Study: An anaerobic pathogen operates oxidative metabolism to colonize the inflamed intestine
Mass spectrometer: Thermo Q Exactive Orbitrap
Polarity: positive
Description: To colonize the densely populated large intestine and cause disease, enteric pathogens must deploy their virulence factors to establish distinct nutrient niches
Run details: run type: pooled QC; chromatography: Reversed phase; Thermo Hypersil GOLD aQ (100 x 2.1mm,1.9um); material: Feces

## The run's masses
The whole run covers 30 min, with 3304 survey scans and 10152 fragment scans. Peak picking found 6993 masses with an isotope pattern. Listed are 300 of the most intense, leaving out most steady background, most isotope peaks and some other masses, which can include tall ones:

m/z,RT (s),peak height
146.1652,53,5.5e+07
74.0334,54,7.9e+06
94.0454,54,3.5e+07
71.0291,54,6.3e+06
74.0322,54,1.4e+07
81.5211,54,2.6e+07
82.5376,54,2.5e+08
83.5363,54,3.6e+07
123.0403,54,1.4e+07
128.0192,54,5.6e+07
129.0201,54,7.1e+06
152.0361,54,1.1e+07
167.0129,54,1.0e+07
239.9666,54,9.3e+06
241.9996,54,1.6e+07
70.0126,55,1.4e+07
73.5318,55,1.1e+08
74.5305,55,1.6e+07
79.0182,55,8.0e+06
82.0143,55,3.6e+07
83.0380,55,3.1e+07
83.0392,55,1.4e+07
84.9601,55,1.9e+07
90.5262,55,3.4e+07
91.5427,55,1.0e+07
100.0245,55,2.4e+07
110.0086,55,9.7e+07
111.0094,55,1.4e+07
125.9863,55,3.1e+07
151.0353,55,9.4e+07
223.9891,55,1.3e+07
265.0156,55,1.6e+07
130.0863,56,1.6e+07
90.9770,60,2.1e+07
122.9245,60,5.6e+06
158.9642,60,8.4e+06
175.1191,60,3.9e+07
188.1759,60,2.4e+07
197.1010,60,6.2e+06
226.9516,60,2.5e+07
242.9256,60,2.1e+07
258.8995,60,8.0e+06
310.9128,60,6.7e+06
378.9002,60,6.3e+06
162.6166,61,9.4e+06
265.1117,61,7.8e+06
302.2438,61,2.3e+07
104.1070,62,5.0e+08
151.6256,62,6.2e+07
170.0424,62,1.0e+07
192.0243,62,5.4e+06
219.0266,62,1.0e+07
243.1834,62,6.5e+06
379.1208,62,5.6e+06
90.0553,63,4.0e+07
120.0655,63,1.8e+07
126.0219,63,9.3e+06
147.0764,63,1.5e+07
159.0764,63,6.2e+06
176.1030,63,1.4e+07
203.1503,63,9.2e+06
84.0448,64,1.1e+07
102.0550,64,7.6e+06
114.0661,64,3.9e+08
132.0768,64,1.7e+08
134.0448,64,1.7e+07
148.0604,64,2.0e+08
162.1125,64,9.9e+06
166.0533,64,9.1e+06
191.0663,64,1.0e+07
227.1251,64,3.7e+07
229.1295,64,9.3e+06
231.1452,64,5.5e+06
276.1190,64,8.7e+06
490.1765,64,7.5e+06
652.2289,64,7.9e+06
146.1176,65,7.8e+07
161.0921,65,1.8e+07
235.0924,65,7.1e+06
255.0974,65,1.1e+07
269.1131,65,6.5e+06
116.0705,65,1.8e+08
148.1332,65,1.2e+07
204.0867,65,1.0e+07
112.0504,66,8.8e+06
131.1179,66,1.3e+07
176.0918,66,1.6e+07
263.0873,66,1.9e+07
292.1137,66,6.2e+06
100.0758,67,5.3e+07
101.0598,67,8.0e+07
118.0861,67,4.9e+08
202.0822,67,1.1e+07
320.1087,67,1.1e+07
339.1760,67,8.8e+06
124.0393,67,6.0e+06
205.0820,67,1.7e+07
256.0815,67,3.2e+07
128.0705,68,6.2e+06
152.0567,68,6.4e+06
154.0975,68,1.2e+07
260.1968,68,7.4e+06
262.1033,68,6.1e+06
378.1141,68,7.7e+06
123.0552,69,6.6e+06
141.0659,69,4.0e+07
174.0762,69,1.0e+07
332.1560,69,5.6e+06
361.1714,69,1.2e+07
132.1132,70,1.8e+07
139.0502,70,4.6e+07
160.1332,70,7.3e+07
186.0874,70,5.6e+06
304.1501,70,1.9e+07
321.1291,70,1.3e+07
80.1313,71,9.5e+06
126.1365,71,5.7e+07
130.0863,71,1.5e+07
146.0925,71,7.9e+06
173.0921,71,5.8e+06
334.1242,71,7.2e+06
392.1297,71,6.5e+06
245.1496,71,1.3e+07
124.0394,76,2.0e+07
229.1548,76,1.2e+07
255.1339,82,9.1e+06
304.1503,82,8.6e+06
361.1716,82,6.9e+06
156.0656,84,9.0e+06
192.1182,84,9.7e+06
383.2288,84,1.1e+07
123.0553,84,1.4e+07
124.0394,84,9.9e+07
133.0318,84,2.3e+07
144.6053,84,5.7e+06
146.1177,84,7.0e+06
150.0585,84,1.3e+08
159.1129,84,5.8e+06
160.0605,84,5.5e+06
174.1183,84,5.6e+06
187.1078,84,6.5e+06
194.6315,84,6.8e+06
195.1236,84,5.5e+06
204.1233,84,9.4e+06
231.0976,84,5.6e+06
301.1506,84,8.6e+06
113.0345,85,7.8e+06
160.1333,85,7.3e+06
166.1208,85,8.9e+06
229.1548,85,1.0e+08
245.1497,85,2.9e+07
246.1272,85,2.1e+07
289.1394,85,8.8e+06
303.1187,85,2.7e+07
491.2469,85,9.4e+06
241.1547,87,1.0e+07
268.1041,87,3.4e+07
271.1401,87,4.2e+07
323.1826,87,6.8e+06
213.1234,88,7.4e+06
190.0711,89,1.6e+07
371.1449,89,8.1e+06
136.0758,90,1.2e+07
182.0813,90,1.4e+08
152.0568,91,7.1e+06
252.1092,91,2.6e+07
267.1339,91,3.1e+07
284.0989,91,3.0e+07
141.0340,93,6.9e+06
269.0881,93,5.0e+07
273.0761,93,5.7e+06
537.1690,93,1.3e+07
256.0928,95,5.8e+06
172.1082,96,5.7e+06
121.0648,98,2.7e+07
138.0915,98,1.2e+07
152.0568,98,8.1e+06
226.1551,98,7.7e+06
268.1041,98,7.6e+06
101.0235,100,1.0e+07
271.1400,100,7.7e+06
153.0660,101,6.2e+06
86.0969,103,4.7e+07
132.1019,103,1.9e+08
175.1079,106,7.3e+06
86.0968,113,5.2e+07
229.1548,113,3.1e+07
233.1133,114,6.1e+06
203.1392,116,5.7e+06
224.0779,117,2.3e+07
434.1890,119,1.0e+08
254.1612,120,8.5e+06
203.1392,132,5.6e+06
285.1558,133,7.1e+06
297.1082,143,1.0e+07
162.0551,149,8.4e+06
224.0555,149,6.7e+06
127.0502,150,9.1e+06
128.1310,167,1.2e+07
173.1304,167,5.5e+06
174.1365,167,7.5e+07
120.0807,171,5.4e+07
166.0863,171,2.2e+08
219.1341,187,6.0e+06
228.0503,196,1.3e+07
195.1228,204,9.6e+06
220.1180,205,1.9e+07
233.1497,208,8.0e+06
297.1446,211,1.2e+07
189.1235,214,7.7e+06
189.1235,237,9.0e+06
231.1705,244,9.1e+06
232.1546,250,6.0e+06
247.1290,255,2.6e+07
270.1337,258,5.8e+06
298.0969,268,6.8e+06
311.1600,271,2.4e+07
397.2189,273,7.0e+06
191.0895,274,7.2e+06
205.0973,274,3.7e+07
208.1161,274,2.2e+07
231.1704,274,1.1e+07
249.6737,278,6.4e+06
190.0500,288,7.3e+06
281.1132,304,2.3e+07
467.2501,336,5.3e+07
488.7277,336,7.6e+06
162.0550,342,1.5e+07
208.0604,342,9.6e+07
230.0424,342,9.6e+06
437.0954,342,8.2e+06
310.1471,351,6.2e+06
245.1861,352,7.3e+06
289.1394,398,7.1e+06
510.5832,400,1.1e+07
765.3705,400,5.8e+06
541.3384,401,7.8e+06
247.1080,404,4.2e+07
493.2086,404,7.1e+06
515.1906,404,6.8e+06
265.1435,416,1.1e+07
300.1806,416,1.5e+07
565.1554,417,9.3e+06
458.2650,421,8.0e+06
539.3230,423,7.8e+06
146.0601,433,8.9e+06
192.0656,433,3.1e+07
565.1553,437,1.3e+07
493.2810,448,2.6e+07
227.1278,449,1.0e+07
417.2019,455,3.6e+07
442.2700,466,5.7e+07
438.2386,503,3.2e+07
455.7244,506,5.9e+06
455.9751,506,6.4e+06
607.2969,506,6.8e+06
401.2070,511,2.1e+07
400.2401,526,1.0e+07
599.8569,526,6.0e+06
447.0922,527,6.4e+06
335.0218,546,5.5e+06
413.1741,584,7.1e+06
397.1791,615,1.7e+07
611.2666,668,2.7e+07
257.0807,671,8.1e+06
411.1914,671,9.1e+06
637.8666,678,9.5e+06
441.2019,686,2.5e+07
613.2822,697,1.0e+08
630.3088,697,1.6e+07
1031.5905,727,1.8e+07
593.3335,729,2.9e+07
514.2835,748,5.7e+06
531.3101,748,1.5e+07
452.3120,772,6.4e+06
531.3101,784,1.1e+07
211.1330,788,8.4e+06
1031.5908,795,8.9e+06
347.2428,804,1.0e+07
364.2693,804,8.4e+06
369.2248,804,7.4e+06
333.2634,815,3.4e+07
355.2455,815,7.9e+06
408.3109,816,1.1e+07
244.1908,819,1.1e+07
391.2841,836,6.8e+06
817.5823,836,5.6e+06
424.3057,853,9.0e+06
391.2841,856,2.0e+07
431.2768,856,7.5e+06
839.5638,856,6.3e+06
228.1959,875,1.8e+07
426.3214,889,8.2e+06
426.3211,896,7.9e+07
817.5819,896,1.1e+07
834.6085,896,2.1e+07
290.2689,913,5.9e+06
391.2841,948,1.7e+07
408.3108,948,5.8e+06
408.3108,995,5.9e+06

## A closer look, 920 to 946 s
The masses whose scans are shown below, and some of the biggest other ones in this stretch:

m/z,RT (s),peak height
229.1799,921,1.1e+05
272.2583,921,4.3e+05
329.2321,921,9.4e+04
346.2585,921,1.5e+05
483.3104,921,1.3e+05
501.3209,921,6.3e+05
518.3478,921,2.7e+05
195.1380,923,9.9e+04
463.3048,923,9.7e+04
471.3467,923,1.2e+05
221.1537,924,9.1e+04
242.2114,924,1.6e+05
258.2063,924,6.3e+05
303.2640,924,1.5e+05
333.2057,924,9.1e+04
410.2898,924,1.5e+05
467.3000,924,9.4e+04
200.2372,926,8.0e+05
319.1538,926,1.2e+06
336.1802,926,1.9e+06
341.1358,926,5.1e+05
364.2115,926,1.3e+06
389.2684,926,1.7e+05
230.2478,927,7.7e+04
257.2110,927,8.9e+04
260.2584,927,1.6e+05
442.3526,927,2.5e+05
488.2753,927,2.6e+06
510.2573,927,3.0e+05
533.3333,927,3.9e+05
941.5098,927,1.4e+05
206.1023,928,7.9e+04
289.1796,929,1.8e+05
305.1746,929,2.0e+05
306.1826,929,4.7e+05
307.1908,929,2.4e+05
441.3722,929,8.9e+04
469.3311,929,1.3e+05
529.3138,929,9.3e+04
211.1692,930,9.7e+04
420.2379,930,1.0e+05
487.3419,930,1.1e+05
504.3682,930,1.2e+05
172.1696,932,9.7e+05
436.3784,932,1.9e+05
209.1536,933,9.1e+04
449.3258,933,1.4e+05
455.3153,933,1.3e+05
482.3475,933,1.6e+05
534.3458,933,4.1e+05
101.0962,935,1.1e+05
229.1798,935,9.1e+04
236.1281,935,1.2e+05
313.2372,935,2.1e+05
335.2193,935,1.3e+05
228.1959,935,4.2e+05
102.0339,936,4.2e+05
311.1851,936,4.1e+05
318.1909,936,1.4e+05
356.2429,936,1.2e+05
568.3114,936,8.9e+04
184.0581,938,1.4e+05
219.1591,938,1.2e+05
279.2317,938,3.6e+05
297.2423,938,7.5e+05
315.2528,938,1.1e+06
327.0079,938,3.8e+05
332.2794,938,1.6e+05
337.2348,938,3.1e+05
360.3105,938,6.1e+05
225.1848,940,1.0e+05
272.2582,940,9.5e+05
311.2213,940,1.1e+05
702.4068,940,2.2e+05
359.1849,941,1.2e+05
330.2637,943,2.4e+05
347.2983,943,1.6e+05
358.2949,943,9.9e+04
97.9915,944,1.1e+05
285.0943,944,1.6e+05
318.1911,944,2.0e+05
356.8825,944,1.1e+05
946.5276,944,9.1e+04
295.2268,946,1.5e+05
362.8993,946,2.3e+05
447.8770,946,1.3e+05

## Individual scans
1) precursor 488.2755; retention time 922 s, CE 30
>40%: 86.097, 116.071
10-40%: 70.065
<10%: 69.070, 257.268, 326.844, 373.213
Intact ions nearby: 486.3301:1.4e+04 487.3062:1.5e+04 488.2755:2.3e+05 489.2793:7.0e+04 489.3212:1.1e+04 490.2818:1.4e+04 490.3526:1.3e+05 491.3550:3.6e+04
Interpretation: C26H38N3O6+; most likely C26H37N3O6 as [M+H]+. No structure assigned. Likely class: Carboxylic acids and derivatives.
Chance of each structure for C26H37N3O6 [M+H]+: CCC(C)C(NC(=O)C(=O)Cc1ccccc1)C(=O)NC(C(=O)N1CCCC1C(=O)O)C(C)CC (in silico) (0.09); CCC(C)C(NC(=O)C(CC(C)C)NC(=O)C(=O)Cc1ccccc1)C(=O)N1CCCC1C(=O)O (in silico) (0.03); not listed (0.88)
Assigned peaks: 70.065 C4H8N+; 86.097 C5H12N+; 116.071 C5H10NO2+; 373.213 C21H29N2O4+

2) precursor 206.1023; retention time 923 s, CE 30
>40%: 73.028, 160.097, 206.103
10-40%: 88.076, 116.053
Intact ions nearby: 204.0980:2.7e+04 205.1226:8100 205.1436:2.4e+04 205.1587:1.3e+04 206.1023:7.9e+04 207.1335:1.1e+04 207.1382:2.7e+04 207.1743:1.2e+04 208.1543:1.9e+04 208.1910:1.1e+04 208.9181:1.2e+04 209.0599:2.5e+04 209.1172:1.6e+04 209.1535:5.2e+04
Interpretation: C8H16NO5+; most likely C8H15NO5 as [M+H]+. No structure assigned. Likely class: Carboxylic acids and derivatives.
Chance of each structure for C8H15NO5 [M+H]+: O=COCCN(CCO)CCOC=O (in silico) (0.12); not listed (0.88)
Assigned peaks: 73.028 C3H5O2+; 88.076 C4H10NO+; 160.097 C7H14NO3+ loss of CH2O2; 206.103 precursor

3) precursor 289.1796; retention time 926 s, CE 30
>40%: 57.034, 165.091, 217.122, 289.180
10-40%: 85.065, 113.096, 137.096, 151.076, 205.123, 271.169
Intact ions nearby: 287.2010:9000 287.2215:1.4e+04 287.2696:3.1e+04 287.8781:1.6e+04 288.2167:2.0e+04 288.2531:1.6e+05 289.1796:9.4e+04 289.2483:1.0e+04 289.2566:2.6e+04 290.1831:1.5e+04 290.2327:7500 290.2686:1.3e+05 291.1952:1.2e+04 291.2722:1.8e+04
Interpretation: The ion is C18H25O3+. Likely class: Prenol lipids.
Assigned peaks: 57.034 C3H5O+; 85.065 C5H9O+; 113.096 C7H13O+; 137.096 C9H13O+; 151.076 C9H11O2+; 165.091 C10H13O2+; 205.123 C13H17O2+ loss of C5H8O; 217.122 C14H17O2+ loss of C4H8O; 271.169 C18H23O2+ loss of H2O; 289.180 precursor

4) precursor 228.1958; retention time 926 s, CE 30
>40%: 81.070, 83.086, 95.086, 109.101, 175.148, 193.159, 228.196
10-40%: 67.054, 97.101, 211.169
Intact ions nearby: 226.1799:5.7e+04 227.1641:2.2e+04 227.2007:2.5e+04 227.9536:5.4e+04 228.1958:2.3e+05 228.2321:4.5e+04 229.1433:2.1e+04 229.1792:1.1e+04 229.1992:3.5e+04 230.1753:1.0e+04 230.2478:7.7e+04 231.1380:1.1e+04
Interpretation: The ion is C13H26NO2+. Likely class: Fatty Acyls.
Assigned peaks: 67.054 C5H7+; 81.070 C6H9+; 83.086 C6H11+; 95.086 C7H11+; 97.101 C7H13+; 109.101 C8H13+; 175.148 C13H19+ loss of 2 H2O + NH3; 193.159 C13H21O+ loss of H2O + NH3; 211.169 C13H23O2+ loss of NH3; 228.196 precursor

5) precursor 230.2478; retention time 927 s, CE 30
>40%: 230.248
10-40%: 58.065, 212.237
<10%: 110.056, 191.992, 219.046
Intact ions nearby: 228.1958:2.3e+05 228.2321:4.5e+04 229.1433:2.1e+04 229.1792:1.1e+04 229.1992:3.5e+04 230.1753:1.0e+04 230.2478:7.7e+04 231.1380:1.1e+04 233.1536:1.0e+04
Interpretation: C14H32NO+; most likely C14H31NO as [M+H]+. No structure assigned.
Chance of each structure for C14H31NO [M+H]+: 12-(dimethylamino)dodecan-6-ol, CCCCCC(O)CCCCCCN(C)C (0.27); CCCCCCCCC(CN(C)C)C(C)O (in silico) (0.03); not listed (0.70)
Assigned peaks: 58.065 C3H8N+; 212.237 C14H30N+ loss of H2O; 230.248 precursor

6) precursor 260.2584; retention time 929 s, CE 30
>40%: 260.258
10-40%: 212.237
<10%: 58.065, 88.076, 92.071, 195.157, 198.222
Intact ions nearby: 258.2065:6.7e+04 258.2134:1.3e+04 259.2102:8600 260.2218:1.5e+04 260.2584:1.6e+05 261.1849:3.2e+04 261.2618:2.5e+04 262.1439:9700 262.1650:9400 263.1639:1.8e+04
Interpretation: The ion is C15H34NO2+.
Assigned peaks: 58.065 C3H8N+; 88.076 C4H10NO+; 92.071 C3H10NO2+; 198.222 C13H28N+ loss of C2H6O2; 212.237 C14H30N+ loss of CH4O2; 260.258 precursor

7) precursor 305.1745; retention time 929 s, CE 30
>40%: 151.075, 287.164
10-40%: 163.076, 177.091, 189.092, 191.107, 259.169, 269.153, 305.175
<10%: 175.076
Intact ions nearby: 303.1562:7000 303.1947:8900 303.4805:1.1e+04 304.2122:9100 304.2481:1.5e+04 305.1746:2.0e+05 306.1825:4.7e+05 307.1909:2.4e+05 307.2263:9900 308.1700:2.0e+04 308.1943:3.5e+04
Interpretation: The ion is C18H25O4+. Likely class: Benzopyrans.
Assigned peaks: 151.075 C9H11O2+; 163.076 C10H11O2+; 175.076 C11H11O2+; 177.091 C11H13O2+; 189.092 C12H13O2+; 191.107 C12H15O2+; 259.169 C17H23O2+ loss of CH2O2; 269.153 C18H21O2+ loss of 2 H2O; 287.164 C18H23O3+ loss of H2O; 305.175 precursor

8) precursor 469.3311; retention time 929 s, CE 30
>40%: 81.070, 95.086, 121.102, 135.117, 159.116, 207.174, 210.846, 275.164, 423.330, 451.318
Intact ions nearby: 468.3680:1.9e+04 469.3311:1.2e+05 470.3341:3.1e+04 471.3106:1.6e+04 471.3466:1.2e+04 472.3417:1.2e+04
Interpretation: The ion is C30H45O4+.
Assigned peaks: 81.070 C6H9+; 95.086 C7H11+; 121.102 C9H13+; 135.117 C10H15+; 159.116 C12H15+; 207.174 C14H23O+; 275.164 C17H23O3+

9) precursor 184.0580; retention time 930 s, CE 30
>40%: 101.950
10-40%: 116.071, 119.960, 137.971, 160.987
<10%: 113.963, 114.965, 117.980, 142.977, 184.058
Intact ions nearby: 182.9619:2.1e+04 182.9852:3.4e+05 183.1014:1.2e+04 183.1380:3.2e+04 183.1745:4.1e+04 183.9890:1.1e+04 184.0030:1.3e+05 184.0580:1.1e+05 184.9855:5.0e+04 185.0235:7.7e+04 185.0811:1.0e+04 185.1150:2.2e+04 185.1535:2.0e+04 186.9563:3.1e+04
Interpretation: Reads as inorganic or metal-containing ion. The spectrum may be mixed.

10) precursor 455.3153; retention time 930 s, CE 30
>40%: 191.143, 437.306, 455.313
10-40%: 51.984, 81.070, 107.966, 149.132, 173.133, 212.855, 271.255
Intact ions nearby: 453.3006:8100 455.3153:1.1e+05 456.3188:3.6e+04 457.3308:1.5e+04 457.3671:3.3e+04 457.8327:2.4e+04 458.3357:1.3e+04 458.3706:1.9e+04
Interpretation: Best ion formula, uncertain: C29H43O4+.
Assigned peaks: 81.070 C6H9+; 149.132 C11H17+; 173.133 C13H17+; 191.143 C13H19O+; 437.306 C29H41O3+ loss of H2O; 455.313 precursor

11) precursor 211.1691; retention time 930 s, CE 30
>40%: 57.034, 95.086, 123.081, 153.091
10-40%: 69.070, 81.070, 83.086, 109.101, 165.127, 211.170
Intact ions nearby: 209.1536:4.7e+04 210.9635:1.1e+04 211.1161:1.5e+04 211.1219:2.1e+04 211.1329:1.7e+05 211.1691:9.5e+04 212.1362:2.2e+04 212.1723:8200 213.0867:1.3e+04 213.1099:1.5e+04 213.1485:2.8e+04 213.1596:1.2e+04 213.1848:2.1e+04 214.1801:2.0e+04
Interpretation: The ion is C13H23O2+.
Assigned peaks: 57.034 C3H5O+; 69.070 C5H9+; 81.070 C6H9+; 83.086 C6H11+; 95.086 C7H11+; 109.101 C8H13+; 123.081 C8H11O+ loss of C5H12O; 153.091 C9H13O2+ loss of C4H10; 165.127 C11H17O+ loss of C2H6O; 211.170 precursor

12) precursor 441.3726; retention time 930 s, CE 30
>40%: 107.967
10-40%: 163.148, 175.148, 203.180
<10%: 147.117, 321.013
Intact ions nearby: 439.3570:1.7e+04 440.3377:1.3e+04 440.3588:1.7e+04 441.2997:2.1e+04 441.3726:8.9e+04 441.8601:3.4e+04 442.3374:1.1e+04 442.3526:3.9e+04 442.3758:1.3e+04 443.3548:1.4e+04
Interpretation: The ion is C30H49O2+. A better scan would help confirm this. Some main peaks are unassigned, so the spectrum may be mixed.

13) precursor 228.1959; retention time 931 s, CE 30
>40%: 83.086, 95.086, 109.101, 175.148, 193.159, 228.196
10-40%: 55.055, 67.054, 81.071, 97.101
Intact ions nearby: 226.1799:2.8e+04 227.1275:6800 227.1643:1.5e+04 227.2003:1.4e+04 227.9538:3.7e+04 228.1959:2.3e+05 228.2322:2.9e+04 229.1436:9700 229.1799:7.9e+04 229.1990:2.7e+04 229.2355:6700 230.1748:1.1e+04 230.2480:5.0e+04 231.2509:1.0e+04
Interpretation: The ion is C13H26NO2+. Likely class: Fatty Acyls.
Assigned peaks: 55.055 C4H7+; 67.054 C5H7+; 81.071 C6H9+; 83.086 C6H11+; 95.086 C7H11+; 97.101 C7H13+; 109.101 C8H13+; 175.148 C13H19+ loss of 2 H2O + NH3; 193.159 C13H21O+ loss of H2O + NH3; 228.196 precursor

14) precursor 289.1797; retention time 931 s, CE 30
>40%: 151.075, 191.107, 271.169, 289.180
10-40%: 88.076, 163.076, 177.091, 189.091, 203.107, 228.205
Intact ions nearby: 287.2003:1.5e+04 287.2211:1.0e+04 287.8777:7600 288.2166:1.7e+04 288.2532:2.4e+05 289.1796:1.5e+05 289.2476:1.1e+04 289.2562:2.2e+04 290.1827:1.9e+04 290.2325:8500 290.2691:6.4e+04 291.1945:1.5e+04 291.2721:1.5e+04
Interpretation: C18H25O3+; most likely C18H24O3 as [M+H]+. No structure assigned.
Assigned peaks: 151.075 C9H11O2+; 163.076 C10H11O2+; 177.091 C11H13O2+; 189.091 C12H13O2+; 191.107 C12H15O2+ loss of C6H10O; 203.107 C13H15O2+ loss of C5H10O; 271.169 C18H23O2+ loss of H2O; 289.180 precursor

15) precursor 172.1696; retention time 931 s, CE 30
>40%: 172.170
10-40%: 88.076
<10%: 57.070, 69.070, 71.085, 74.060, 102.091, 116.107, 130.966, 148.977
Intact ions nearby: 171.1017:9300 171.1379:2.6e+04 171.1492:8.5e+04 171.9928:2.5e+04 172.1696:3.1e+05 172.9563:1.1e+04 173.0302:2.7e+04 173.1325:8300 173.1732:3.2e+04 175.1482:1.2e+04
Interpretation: C10H22NO+; most likely C10H21NO as [M+H]+. No structure assigned. Likely class: Fatty Acyls.
Chance of each structure for C10H21NO [M+H]+: Decanamide, CCCCCCCCCC(N)=O (0.49); not listed (0.51)
Assigned peaks: 57.070 C4H9+; 69.070 C5H9+; 71.085 C5H11+; 74.060 C3H8NO+ loss of C7H14; 88.076 C4H10NO+ loss of C6H12; 102.091 C5H12NO+ loss of C5H10; 116.107 C6H14NO+ loss of C4H8; 172.170 precursor

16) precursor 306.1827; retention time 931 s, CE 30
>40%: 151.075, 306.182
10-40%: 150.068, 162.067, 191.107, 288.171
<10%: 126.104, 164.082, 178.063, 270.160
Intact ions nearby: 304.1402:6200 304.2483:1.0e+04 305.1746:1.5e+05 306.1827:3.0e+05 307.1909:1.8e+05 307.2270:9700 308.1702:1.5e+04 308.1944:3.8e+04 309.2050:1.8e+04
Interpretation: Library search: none. Formula candidates: C14H29NO4P+, score 0.10.

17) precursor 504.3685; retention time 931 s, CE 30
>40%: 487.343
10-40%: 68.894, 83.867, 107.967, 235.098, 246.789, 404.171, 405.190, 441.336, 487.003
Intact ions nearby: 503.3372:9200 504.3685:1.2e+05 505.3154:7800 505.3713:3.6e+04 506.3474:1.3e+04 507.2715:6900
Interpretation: Best ion formula, uncertain: C30H50NO5+. Some main peaks are unassigned, so the spectrum may be mixed.

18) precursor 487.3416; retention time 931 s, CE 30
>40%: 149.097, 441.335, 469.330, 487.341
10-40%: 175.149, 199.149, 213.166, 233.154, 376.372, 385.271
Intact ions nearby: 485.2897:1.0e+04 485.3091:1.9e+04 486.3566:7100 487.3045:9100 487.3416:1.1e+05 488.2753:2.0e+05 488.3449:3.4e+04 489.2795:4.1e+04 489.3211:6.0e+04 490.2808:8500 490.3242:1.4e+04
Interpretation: Elutes with scan 17, which has this ion among its fragments, so it may be a piece formed before the scan. Going by this scan only: The ion is C30H47O5+.

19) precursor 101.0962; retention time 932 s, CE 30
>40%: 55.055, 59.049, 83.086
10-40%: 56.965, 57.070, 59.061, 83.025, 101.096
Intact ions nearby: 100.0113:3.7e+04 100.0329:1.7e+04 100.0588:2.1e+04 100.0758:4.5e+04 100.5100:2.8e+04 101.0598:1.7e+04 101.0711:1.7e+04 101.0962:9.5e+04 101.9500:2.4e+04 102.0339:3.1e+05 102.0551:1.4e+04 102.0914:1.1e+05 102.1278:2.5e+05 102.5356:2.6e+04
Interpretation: C6H13O+; most likely C6H12O as [M+H]+. No structure assigned.
Chance of each structure for C6H12O [M+H]+: Ethyl isopropyl ketone, CCC(=O)C(C)C (0.12); Methyl isobutyl ketone, CC(=O)CC(C)C (0.03); not listed (0.85)
Assigned peaks: 55.055 C4H7+ loss of C2H6O; 57.070 C4H9+ loss of C2H4O; 59.049 C3H7O+ loss of C3H6; 83.086 C6H11+ loss of H2O; 101.096 precursor

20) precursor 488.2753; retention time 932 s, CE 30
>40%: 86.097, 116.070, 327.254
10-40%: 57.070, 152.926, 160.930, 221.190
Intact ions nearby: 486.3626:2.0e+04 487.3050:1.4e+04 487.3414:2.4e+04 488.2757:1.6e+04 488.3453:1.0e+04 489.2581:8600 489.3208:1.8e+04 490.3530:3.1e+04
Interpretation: C26H38N3O6+; most likely C26H37N3O6 as [M+H]+. No structure assigned. Likely class: Carboxylic acids and derivatives. A better scan would help confirm this.
Chance of each structure for C26H37N3O6 [M+H]+: CCC(C)C(NC(=O)C(=O)Cc1ccccc1)C(=O)NC(C(=O)N1CCCC1C(=O)O)C(C)CC (in silico) (0.08); CCC(C)C(NC(=O)C(CC(C)C)NC(=O)C(=O)Cc1ccccc1)C(=O)N1CCCC1C(=O)O (in silico) (0.03); not listed (0.89)
Assigned peaks: 57.070 C4H9+; 86.097 C5H12N+; 116.070 C5H10NO2+; 221.190 C15H25O+

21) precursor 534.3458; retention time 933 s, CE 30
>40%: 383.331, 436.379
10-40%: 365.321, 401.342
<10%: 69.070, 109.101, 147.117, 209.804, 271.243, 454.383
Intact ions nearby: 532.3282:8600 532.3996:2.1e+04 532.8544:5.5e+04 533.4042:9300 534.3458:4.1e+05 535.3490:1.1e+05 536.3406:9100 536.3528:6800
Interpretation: The ion is C27H52NO7S+.

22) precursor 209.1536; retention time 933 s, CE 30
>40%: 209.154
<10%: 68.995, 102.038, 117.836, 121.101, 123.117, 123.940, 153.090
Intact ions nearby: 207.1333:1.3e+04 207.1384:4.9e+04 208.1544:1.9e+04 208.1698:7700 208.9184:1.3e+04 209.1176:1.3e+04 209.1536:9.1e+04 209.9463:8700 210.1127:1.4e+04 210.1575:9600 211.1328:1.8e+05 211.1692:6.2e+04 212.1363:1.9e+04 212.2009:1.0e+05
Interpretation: Best ion formula, uncertain: C13H21O2+.

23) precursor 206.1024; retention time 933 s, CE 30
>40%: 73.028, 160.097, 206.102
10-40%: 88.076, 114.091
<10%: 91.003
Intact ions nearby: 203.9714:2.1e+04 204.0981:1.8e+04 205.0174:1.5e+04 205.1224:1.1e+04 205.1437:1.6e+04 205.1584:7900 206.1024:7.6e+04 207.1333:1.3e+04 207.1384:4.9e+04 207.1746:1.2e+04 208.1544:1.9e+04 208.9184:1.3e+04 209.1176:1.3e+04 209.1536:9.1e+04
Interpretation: C8H16NO5+; most likely C8H15NO5 as [M+H]+. No structure assigned. Likely class: Carboxylic acids and derivatives.
Chance of each structure for C8H15NO5 [M+H]+: O=COCCN(CCO)CCOC=O (in silico) (0.12); not listed (0.88)
Assigned peaks: 73.028 C3H5O2+; 88.076 C4H10NO+; 91.003 C2H3O4+; 114.091 C6H12NO+ loss of C2H4O4; 160.097 C7H14NO3+ loss of CH2O2; 206.102 precursor

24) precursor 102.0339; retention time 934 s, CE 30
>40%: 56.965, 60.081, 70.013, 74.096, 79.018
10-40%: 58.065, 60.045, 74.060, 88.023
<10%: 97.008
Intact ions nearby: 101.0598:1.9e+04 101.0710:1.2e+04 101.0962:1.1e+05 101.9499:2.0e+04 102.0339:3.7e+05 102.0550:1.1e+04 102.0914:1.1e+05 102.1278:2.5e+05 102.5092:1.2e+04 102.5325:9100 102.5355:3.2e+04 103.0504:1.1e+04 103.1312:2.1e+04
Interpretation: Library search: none. No confident formula. The spectrum may be mixed.

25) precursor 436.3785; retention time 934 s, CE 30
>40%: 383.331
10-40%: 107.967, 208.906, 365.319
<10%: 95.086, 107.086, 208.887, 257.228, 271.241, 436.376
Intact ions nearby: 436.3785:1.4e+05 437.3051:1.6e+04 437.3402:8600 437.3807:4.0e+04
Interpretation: Comes out with scan 21, which has this ion among its fragments, so it may be a piece broken off in the ion source. From this scan alone: The ion is C27H50NO3+. Likely class: Steroids and steroid derivatives.
Chance of each structure for C27H46O3 [M+NH4]+: 7alpha,12alpha-dihydroxy-5beta-cholestan-3-one, CC(C)CCCC(C)C1CCC2C3C(O)CC4CC(=O)CCC4(C)C3CC(O)C12C (0.11); not listed (0.89)
Assigned peaks: 95.086 C7H11+; 107.086 C8H11+; 383.331 C27H43O+ loss of 2 H2O + NH3; 436.376 precursor

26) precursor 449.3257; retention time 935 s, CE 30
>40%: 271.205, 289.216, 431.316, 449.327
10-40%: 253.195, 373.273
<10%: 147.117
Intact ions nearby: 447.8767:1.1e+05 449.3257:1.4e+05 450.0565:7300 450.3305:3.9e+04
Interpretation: The ion is C27H45O5+. Likely class: Steroids and steroid derivatives.
Assigned peaks: 147.117 C11H15+; 271.205 C19H27O+; 289.216 C19H29O2+; 373.273 C24H37O3+ loss of C3H8O2; 431.316 C27H43O4+ loss of H2O; 449.327 precursor

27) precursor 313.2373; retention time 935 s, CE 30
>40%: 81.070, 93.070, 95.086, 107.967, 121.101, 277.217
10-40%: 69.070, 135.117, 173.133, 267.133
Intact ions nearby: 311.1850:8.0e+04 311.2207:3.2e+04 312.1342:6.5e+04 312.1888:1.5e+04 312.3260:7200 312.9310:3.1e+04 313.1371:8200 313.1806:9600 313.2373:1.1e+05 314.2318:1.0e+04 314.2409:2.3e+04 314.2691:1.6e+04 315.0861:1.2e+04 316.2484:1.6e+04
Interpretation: The ion is C18H33O4+.
Assigned peaks: 69.070 C5H9+; 81.070 C6H9+; 93.070 C7H9+; 95.086 C7H11+; 121.101 C9H13+; 135.117 C10H15+; 277.217 C18H29O2+ loss of 2 H2O

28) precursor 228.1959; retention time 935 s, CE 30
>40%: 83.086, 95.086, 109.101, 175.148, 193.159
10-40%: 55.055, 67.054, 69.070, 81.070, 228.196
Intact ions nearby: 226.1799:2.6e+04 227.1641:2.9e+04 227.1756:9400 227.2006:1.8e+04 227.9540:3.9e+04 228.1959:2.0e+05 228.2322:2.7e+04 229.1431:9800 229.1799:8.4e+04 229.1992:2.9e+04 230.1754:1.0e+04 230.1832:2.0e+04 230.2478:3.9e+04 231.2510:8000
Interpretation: The ion is C13H26NO2+. Likely class: Fatty Acyls.
Assigned peaks: 55.055 C4H7+; 67.054 C5H7+; 69.070 C5H9+; 81.070 C6H9+; 83.086 C6H11+; 95.086 C7H11+; 109.101 C8H13+; 175.148 C13H19+ loss of 2 H2O + NH3; 193.159 C13H21O+ loss of H2O + NH3; 228.196 precursor

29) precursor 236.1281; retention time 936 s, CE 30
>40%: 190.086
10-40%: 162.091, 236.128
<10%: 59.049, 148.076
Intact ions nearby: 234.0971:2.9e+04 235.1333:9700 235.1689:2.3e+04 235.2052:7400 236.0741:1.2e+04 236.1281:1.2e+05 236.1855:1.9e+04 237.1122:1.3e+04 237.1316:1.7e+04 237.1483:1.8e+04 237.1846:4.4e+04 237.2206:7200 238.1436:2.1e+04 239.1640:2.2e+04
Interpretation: C13H18NO3+; most likely C13H17NO3 as [M+H]+. No structure assigned.
Assigned peaks: 59.049 C3H7O+; 162.091 C10H12NO+ loss of C3H6O2; 190.086 C11H12NO2+ loss of C2H6O; 236.128 precursor

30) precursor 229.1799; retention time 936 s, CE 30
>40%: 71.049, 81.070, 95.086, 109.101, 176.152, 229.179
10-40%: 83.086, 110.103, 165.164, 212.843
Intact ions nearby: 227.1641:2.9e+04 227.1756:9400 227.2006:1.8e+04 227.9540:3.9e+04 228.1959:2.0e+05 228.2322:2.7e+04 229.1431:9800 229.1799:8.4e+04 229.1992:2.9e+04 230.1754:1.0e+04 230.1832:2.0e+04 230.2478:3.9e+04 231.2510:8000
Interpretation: C13H25O3+; most likely C13H24O3 as [M+H]+. No structure assigned.
Assigned peaks: 71.049 C4H7O+; 81.070 C6H9+; 83.086 C6H11+; 95.086 C7H11+; 109.101 C8H13+; 165.164 C12H21+ loss of CH2O2 + H2O; 229.179 precursor

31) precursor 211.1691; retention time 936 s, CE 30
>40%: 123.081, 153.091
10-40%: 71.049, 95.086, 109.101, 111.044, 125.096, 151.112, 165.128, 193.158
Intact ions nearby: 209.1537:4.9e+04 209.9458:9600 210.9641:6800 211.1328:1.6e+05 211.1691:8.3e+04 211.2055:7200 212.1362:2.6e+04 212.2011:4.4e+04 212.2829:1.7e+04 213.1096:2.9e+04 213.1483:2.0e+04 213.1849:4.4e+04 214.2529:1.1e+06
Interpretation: The ion is C13H23O2+.
Assigned peaks: 71.049 C4H7O+; 95.086 C7H11+; 109.101 C8H13+; 111.044 C6H7O2+; 123.081 C8H11O+ loss of C5H12O; 125.096 C8H13O+ loss of C5H10O; 151.112 C10H15O+ loss of C3H8O; 153.091 C9H13O2+ loss of C4H10; 165.128 C11H17O+ loss of C2H6O; 193.158 C13H21O+ loss of H2O

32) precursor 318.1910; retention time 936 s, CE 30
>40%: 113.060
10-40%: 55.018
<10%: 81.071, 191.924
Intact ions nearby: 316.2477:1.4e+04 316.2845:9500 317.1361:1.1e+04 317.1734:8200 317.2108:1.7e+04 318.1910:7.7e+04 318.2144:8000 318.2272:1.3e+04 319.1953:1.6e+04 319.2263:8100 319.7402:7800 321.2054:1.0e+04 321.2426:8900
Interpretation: C15H28NO6+; most likely C15H24O6 as [M+NH4]+. No structure assigned.
Chance of each structure for C15H24O6 [M+NH4]+: 2-[2-(2-prop-2-enoyloxypropoxy)propoxy]propyl prop-2-enoate, C=CC(=O)OCC(C)OCC(C)OCC(C)OC(=O)C=C (0.23); C=CC(=O)OCC(C)OCC(C)OC(C)COC(=O)C=C (0.17); C=CC(=O)OC(C)COCC(C)OCC(C)OC(=O)C=C (0.10); 3-[3-(3-prop-2-enoyloxypropoxy)propoxy]propyl prop-2-enoate, C=CC(=O)OCCCOCCCOCCCOC(=O)C=C (0.04); not listed (0.46)
Assigned peaks: 55.018 C3H3O+; 113.060 C6H9O2+

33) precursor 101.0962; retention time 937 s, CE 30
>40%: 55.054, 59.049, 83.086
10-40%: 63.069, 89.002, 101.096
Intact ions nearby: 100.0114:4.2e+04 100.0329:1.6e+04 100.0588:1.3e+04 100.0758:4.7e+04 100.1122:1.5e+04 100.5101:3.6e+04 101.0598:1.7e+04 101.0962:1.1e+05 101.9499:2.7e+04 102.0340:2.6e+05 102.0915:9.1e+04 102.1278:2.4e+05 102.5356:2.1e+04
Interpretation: C6H13O+; most likely C6H12O as [M+H]+. No structure assigned.
Assigned peaks: 55.054 C4H7+ loss of C2H6O; 59.049 C3H7O+ loss of C3H6; 83.086 C6H11+ loss of H2O; 101.096 precursor

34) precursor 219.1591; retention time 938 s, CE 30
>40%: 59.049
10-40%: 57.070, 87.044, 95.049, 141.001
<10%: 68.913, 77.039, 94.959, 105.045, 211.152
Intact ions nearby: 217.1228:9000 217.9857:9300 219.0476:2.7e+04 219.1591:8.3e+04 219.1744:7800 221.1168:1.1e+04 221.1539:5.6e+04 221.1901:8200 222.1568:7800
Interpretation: C11H23O4+; most likely C11H22O4 as [M+H]+. No structure assigned.
Assigned peaks: 57.070 C4H9+; 59.049 C3H7O+; 77.039 C6H5+; 87.044 C4H7O2+; 95.049 C6H7O+

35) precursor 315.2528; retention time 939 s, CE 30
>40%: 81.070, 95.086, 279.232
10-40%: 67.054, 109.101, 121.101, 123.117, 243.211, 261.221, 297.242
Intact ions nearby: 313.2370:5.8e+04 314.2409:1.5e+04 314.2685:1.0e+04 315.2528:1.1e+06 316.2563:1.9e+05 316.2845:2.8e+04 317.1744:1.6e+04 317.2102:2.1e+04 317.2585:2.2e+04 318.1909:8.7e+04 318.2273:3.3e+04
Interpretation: C18H35O4+; most likely C18H34O4 as [M+H]+. No structure assigned.
Chance of each structure for C18H34O4 [M+H]+: 18-hydroxy-(9,10)-epoxy-octadecanoate, O=C(O)CCCCCCCC1OC1CCCCCCCCO (0.10); not listed (0.90)
Assigned peaks: 67.054 C5H7+; 81.070 C6H9+; 95.086 C7H11+; 109.101 C8H13+; 121.101 C9H13+; 123.117 C9H15+; 243.211 C18H27+; 261.221 C18H29O+ loss of 3 H2O; 279.232 C18H31O2+ loss of 2 H2O; 297.242 C18H33O3+ loss of H2O

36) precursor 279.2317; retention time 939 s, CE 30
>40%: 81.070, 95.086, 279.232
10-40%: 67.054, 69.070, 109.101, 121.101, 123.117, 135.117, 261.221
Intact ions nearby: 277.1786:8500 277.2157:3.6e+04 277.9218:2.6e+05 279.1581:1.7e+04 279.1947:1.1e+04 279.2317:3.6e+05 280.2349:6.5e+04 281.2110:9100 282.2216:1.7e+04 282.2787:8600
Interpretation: Appears at about the same time as scan 35, and together they fit one molecule, C18H34O4, as [M+H]+ there and [M+H-2H2O]+ here. So this ion is probably C18H31O2+.
Assigned peaks: 67.054 C5H7+; 69.070 C5H9+; 81.070 C6H9+; 95.086 C7H11+; 109.101 C8H13+; 121.101 C9H13+; 123.117 C9H15+; 135.117 C10H15+; 261.221 C18H29O+ loss of H2O; 279.232 precursor

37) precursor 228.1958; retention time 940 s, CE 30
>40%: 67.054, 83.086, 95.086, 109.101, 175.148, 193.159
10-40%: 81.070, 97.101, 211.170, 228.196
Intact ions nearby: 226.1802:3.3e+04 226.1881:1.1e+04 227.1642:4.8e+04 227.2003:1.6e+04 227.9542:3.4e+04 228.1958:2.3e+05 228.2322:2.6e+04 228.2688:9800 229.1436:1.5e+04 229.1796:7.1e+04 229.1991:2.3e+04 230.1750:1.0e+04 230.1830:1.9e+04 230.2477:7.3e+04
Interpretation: The ion is C13H26NO2+. Likely class: Fatty Acyls.
Assigned peaks: 67.054 C5H7+; 81.070 C6H9+; 83.086 C6H11+; 95.086 C7H11+; 97.101 C7H13+; 109.101 C8H13+; 175.148 C13H19+ loss of 2 H2O + NH3; 193.159 C13H21O+ loss of H2O + NH3; 211.170 C13H23O2+ loss of NH3; 228.196 precursor

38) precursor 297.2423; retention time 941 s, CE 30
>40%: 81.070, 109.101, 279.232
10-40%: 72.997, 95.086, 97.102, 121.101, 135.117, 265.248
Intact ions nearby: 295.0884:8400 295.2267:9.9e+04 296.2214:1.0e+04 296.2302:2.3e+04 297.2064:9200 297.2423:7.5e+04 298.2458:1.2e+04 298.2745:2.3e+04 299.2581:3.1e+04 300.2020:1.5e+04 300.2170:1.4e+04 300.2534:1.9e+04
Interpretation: Elutes with scan 35, and together they fit one molecule, C18H34O4, as [M+H]+ there and [M+H-H2O]+ here. So this ion is probably C18H33O3+.
Assigned peaks: 81.070 C6H9+; 95.086 C7H11+; 97.102 C7H13+; 109.101 C8H13+; 121.101 C9H13+; 135.117 C10H15+; 279.232 C18H31O2+ loss of H2O

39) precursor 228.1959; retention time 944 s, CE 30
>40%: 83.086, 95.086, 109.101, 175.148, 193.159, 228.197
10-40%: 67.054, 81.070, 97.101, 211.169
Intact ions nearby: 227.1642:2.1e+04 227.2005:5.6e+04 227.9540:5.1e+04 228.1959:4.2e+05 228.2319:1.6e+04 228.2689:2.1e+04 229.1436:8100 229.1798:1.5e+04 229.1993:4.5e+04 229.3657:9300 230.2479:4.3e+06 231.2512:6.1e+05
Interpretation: The ion is C13H26NO2+. Likely class: Fatty Acyls.
Assigned peaks: 67.054 C5H7+; 81.070 C6H9+; 83.086 C6H11+; 95.086 C7H11+; 97.101 C7H13+; 109.101 C8H13+; 175.148 C13H19+ loss of 2 H2O + NH3; 193.159 C13H21O+ loss of H2O + NH3; 211.169 C13H23O2+ loss of NH3; 228.197 precursor

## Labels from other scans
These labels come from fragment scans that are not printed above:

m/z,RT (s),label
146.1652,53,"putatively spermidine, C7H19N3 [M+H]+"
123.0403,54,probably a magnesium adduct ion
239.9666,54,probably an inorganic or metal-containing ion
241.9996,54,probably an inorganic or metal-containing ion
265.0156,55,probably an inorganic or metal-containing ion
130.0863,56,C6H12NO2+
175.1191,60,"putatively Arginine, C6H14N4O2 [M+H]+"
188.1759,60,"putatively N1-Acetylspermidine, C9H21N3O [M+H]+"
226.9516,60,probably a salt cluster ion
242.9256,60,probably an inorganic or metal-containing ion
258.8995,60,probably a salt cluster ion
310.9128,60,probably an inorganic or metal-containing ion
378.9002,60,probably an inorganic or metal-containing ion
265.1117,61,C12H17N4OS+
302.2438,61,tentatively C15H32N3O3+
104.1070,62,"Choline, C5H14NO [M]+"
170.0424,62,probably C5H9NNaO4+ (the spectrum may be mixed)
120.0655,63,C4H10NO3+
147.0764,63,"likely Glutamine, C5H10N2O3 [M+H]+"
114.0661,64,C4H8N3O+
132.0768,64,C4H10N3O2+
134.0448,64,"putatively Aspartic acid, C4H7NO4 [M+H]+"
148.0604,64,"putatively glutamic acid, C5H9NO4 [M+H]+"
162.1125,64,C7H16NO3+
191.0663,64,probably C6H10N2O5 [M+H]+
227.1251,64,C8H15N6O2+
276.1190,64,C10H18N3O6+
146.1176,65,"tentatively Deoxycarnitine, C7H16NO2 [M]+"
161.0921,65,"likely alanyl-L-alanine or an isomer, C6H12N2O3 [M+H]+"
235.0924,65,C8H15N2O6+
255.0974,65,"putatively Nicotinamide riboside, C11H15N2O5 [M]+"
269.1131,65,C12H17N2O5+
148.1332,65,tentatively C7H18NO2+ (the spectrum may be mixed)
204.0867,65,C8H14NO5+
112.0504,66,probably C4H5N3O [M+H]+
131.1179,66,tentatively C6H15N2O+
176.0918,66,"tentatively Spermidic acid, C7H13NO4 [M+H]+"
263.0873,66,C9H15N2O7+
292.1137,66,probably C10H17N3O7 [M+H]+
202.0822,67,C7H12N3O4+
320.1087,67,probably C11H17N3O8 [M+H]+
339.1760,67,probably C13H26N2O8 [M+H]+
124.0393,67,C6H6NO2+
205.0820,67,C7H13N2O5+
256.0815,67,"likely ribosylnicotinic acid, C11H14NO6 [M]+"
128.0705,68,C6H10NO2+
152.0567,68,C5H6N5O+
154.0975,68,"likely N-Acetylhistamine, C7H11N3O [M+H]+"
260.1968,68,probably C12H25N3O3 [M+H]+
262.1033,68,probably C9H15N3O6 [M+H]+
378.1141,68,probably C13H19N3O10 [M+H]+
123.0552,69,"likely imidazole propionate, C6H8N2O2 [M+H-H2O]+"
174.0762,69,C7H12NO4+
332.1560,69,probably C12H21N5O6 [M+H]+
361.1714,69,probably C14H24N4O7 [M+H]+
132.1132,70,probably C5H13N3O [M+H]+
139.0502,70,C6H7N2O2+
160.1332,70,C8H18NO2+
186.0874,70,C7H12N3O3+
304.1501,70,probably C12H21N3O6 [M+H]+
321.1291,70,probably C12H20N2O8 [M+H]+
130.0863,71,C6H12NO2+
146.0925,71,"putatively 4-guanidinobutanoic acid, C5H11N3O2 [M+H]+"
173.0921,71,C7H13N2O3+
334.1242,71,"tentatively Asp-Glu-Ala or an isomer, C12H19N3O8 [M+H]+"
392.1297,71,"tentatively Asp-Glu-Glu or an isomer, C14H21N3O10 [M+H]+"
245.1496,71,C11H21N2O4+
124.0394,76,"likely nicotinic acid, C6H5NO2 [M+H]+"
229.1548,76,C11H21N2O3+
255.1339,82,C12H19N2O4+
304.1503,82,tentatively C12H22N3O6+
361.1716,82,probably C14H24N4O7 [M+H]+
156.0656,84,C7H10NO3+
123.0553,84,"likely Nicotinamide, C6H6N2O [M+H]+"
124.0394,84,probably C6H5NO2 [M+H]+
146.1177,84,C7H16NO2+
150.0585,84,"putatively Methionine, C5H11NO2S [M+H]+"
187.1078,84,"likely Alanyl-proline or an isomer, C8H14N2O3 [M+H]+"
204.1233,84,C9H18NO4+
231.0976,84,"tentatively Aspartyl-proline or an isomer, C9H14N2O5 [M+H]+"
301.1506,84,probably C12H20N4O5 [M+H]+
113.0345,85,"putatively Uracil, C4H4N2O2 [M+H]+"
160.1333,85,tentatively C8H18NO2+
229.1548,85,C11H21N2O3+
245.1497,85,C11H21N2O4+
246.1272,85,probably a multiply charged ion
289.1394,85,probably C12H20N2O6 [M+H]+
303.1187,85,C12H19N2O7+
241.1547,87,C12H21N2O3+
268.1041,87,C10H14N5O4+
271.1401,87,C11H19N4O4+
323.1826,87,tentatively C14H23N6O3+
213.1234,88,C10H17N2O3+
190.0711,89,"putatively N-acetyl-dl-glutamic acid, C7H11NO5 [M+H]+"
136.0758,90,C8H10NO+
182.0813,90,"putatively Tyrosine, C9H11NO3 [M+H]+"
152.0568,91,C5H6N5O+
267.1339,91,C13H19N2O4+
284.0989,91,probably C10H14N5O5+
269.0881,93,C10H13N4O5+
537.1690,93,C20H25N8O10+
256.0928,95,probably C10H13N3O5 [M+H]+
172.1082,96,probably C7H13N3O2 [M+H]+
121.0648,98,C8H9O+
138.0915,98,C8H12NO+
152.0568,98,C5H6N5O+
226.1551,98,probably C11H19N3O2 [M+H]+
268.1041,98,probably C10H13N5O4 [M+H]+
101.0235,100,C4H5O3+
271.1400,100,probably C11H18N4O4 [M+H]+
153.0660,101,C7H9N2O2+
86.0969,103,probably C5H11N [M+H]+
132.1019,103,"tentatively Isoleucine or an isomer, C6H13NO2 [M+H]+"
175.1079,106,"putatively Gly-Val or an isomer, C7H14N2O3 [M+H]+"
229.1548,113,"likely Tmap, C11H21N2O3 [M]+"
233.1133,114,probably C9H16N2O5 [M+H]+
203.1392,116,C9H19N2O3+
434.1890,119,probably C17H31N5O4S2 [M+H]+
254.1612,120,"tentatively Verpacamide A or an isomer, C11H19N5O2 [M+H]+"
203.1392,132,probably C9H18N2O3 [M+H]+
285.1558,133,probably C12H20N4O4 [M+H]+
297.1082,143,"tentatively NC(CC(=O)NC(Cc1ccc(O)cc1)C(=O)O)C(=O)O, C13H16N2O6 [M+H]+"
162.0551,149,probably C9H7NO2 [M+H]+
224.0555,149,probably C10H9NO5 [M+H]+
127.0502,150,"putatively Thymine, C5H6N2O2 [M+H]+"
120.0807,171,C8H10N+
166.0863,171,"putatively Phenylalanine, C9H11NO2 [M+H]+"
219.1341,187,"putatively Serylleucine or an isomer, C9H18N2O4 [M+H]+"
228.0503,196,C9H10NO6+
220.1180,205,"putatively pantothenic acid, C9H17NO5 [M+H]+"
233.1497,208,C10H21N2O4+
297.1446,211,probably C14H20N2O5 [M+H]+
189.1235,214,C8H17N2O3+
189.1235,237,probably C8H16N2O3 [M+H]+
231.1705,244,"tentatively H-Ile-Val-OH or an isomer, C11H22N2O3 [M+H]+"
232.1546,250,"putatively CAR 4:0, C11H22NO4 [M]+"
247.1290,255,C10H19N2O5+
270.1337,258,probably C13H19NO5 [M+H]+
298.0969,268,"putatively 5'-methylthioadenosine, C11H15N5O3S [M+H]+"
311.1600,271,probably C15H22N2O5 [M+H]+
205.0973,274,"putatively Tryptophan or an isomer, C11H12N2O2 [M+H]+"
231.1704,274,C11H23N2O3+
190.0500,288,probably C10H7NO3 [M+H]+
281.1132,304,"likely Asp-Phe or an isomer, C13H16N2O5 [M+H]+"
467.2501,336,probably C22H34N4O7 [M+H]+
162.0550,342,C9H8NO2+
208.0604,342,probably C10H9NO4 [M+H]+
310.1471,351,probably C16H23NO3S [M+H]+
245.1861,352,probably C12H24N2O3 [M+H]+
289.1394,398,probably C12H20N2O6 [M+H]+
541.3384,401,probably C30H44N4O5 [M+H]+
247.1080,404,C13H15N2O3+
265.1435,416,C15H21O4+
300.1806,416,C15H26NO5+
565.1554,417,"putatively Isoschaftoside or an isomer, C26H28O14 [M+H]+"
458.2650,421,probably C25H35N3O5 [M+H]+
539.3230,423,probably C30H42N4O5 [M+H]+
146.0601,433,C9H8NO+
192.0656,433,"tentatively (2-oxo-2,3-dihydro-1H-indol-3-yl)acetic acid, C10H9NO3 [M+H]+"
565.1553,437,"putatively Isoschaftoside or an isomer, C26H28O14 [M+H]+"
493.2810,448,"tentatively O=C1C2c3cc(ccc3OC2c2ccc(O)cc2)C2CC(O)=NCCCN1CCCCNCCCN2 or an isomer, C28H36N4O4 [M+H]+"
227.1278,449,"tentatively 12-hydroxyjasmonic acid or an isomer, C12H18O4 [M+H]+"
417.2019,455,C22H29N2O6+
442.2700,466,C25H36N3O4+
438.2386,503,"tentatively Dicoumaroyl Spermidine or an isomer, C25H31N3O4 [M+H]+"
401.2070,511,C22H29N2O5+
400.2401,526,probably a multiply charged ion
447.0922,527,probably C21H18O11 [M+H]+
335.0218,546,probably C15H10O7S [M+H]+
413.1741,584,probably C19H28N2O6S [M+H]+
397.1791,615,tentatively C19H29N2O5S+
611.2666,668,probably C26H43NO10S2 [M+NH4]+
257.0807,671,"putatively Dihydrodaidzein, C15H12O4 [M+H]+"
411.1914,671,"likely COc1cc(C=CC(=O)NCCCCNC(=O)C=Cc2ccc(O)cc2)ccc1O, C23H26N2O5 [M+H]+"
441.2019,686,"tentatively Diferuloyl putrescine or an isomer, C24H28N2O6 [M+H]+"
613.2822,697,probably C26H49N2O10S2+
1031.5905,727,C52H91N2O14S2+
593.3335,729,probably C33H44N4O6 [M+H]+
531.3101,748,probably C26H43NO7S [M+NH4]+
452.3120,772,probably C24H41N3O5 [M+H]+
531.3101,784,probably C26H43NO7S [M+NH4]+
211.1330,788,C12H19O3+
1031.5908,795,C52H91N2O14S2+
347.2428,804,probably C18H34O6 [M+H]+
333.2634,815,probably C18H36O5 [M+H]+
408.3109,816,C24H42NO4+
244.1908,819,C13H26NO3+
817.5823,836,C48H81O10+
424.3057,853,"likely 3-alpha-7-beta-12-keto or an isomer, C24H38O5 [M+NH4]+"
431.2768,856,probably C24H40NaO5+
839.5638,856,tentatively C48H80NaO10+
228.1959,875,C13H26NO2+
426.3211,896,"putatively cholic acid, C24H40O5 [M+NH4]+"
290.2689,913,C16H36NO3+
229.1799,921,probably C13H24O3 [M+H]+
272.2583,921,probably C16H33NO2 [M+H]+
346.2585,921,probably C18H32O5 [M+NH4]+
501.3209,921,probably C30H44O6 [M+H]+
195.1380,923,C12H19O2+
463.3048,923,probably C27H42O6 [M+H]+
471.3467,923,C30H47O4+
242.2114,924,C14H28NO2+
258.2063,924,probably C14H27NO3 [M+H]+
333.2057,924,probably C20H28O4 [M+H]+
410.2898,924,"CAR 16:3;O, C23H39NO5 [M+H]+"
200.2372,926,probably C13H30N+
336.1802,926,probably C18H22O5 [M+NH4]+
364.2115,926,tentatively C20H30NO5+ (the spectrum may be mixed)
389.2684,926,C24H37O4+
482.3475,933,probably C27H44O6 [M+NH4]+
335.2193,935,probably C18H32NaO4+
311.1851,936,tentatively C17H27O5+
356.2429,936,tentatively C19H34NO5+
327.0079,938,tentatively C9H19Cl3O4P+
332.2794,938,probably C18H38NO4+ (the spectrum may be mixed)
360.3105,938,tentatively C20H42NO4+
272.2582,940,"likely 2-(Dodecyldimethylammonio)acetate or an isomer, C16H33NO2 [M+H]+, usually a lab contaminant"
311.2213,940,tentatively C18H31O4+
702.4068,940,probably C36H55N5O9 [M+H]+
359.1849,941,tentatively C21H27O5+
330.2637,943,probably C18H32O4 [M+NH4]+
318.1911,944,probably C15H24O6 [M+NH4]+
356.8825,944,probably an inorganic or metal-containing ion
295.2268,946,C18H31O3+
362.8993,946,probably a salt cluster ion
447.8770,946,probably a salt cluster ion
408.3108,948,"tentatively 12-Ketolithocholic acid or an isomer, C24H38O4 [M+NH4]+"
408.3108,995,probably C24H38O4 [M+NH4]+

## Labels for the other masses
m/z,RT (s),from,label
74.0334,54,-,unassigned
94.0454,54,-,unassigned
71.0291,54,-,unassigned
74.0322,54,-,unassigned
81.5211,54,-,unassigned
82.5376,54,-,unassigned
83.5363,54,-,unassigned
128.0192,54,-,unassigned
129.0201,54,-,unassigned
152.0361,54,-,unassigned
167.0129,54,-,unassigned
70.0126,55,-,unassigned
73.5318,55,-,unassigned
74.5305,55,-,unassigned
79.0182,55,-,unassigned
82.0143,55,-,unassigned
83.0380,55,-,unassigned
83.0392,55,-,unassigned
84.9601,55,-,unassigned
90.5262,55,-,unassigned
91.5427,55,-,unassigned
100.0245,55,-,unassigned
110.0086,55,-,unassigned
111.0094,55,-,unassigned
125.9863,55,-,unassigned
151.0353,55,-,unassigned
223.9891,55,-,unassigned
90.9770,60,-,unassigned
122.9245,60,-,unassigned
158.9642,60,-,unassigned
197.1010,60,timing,probably [M+Na]+ of the molecule that gives 175.1191 (putatively Arginine)
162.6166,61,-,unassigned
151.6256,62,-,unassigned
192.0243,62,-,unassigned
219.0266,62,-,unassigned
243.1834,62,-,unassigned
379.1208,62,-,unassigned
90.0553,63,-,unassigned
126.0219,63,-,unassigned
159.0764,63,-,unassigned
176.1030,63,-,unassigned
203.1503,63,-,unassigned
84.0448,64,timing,probably [M+H-2H2O]+ of the molecule that gives 120.0655 (C4H9NO3)
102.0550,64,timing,probably [M+H-H2O]+ of the molecule that gives 120.0655 (C4H9NO3)
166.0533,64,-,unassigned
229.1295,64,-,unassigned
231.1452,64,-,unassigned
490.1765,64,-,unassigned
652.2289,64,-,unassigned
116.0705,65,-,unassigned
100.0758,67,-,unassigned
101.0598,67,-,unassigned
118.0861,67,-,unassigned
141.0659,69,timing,probably [M+H]+ of the molecule that gives 123.0552 (likely imidazole propionate)
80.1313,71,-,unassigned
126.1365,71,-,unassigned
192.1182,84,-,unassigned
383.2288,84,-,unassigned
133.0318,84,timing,probably [M+H-NH3]+ of the molecule that gives 150.0585 (putatively Methionine)
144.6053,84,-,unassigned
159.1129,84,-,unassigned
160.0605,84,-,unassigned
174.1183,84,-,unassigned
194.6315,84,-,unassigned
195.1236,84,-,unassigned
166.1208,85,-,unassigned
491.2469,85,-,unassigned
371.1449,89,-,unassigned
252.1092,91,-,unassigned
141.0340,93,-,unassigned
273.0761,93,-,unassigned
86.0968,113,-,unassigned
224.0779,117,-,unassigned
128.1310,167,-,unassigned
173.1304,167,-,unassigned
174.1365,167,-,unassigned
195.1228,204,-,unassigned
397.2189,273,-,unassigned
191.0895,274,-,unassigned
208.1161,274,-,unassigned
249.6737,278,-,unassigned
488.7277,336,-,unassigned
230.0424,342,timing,probably [M+Na]+ of the molecule that gives 208.0604 (C10H9NO4)
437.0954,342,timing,probably [2M+Na]+ of the molecule that gives 208.0604 (C10H9NO4)
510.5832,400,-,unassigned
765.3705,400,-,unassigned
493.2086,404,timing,probably [2M+H]+ of the molecule that gives 247.1080 (C13H14N2O3)
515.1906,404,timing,probably [2M+Na]+ of the molecule that gives 247.1080 (C13H14N2O3)
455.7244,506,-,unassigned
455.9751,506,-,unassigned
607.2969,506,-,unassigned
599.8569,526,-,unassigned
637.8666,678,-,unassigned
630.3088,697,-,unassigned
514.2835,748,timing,probably [M+H]+ of the molecule that gives 531.3101 (C26H43NO7S)
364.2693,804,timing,probably [M+NH4]+ of the molecule that gives 347.2428 (C18H34O6)
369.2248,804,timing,probably [M+Na]+ of the molecule that gives 347.2428 (C18H34O6)
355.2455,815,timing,probably [M+Na]+ of the molecule that gives 333.2634 (C18H36O5)
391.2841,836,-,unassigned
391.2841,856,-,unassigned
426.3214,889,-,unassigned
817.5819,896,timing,probably [2M+H]+ of the molecule that gives 426.3211 (putatively cholic acid)
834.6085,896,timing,probably [2M+NH4]+ of the molecule that gives 426.3211 (putatively cholic acid)
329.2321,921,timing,probably [M+H]+ of the molecule that gives 346.2585 (C18H32O5)
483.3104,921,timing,probably [M+H-H2O]+ of the molecule that gives 501.3209 (C30H44O6)
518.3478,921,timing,probably [M+NH4]+ of the molecule that gives 501.3209 (C30H44O6)
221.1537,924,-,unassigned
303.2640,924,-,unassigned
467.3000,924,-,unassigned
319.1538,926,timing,probably [M+H]+ of the molecule that gives 336.1802 (C18H22O5)
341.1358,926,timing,probably [M+Na]+ of the molecule that gives 336.1802 (C18H22O5)
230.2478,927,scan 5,probably C14H31NO [M+H]+
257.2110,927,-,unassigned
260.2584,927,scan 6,C15H34NO2+
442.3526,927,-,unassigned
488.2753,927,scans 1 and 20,probably C26H37N3O6 [M+H]+
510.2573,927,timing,probably [M+Na]+ of the molecule that gives 488.2753 (C26H37N3O6)
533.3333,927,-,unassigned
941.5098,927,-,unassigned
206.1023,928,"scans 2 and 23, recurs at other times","probably C8H15NO5 [M+H]+ (perhaps background, or a peak's tail)"
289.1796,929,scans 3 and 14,probably C18H24O3 [M+H]+
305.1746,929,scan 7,C18H25O4+
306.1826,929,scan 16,unassigned
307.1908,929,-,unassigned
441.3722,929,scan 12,probably C30H49O2+ (the spectrum may be mixed)
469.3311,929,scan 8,C30H45O4+
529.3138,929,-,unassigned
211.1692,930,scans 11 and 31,C13H23O2+
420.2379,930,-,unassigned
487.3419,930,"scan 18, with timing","C30H47O5+, probably an in-source fragment of the molecule that gives 504.3682 (tentatively C30H50NO5+)"
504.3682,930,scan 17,tentatively C30H50NO5+ (the spectrum may be mixed)
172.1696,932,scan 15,probably C10H21NO [M+H]+
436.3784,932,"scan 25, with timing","C27H50NO3+, probably an in-source fragment of the molecule that gives 534.3458 (C27H52NO7S+)"
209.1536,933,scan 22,tentatively C13H21O2+
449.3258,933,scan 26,C27H45O5+
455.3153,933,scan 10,tentatively C29H43O4+
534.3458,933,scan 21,probably C27H52NO7S+
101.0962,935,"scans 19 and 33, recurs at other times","probably C6H12O [M+H]+ (perhaps background, or a peak's tail)"
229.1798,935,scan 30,probably C13H24O3 [M+H]+
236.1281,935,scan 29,probably C13H17NO3 [M+H]+
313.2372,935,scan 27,C18H33O4+
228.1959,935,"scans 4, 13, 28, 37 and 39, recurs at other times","C13H26NO2+ (perhaps background, or a peak's tail)"
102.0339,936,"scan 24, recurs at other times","unassigned (perhaps background, or a peak's tail)"
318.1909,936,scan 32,probably C15H24O6 [M+NH4]+
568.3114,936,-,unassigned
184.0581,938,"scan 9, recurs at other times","probably an inorganic or metal-containing ion (perhaps background, or a peak's tail)"
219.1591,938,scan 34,probably C11H22O4 [M+H]+
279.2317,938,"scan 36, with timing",probably [M+H-2H2O]+ of the molecule that gives 315.2528 (C18H34O4)
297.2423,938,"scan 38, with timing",probably [M+H-H2O]+ of the molecule that gives 315.2528 (C18H34O4)
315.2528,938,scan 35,probably C18H34O4 [M+H]+
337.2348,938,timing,probably [M+Na]+ of the molecule that gives 315.2528 (C18H34O4)
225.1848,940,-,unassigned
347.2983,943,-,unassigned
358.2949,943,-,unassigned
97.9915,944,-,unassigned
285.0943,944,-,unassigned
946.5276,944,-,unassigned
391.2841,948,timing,probably [M+H]+ of the molecule that gives 408.3108 (tentatively 12-Ketolithocholic acid or an isomer)

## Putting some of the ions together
- At 60 s, 2 masses probably come from one molecule, putatively Arginine (C6H14N4O2): 175.1191 [M+H]+ and 197.1010 [M+Na]+.
- At 63 s, 3 masses probably come from one molecule, C4H9NO3: 120.0655 [M+H]+, 102.0550 [M+H-H2O]+ and 84.0448 [M+H-2H2O]+.
- At 69 s, 2 masses probably come from one molecule, likely imidazole propionate (C6H8N2O2): 123.0552 [M+H-H2O]+ and 141.0659 [M+H]+.
- At 84 s, 2 masses probably come from one molecule, putatively Methionine (C5H11NO2S): 150.0585 [M+H]+ and 133.0318 [M+H-NH3]+.
- At 342 s, 3 masses probably come from one molecule, C10H9NO4: 208.0604 [M+H]+, 230.0424 [M+Na]+ and 437.0954 [2M+Na]+.
- At 404 s, 3 masses probably come from one molecule, C13H14N2O3: 247.1080 [M+H]+, 493.2086 [2M+H]+ and 515.1906 [2M+Na]+.
- At 748 s, 2 masses probably come from one molecule, C26H43NO7S: 531.3101 [M+NH4]+ and 514.2835 [M+H]+.
- At 804 s, 3 masses probably come from one molecule, C18H34O6: 347.2428 [M+H]+, 369.2248 [M+Na]+ and 364.2693 [M+NH4]+.
- At 815 s, 2 masses probably come from one molecule, C18H36O5: 333.2634 [M+H]+ and 355.2455 [M+Na]+.
- At 896 s, 3 masses probably come from one molecule, putatively cholic acid (C24H40O5): 426.3211 [M+NH4]+, 817.5819 [2M+H]+ and 834.6085 [2M+NH4]+.
- At 921 s, 3 masses probably come from one molecule, C30H44O6: 501.3209 [M+H]+, 518.3478 [M+NH4]+ and 483.3104 [M+H-H2O]+.
- At 921 s, 2 masses probably come from one molecule, C18H32O5: 346.2585 [M+NH4]+ and 329.2321 [M+H]+.
- At 926 s, 3 masses probably come from one molecule, C18H22O5: 336.1802 [M+NH4]+, 319.1538 [M+H]+ and 341.1358 [M+Na]+.
- At 927 s, 2 masses probably come from one molecule, C26H37N3O6: 488.2753 [M+H]+ and 510.2573 [M+Na]+.
- At 938 s, 4 masses probably come from one molecule, C18H34O4: 315.2528 [M+H]+, 337.2348 [M+Na]+, 297.2423 [M+H-H2O]+ and 279.2317 [M+H-2H2O]+.
- At 948 s, 2 masses probably come from one molecule, tentatively 12-Ketolithocholic acid or an isomer (C24H38O4): 408.3108 [M+NH4]+ and 391.2841 [M+H]+.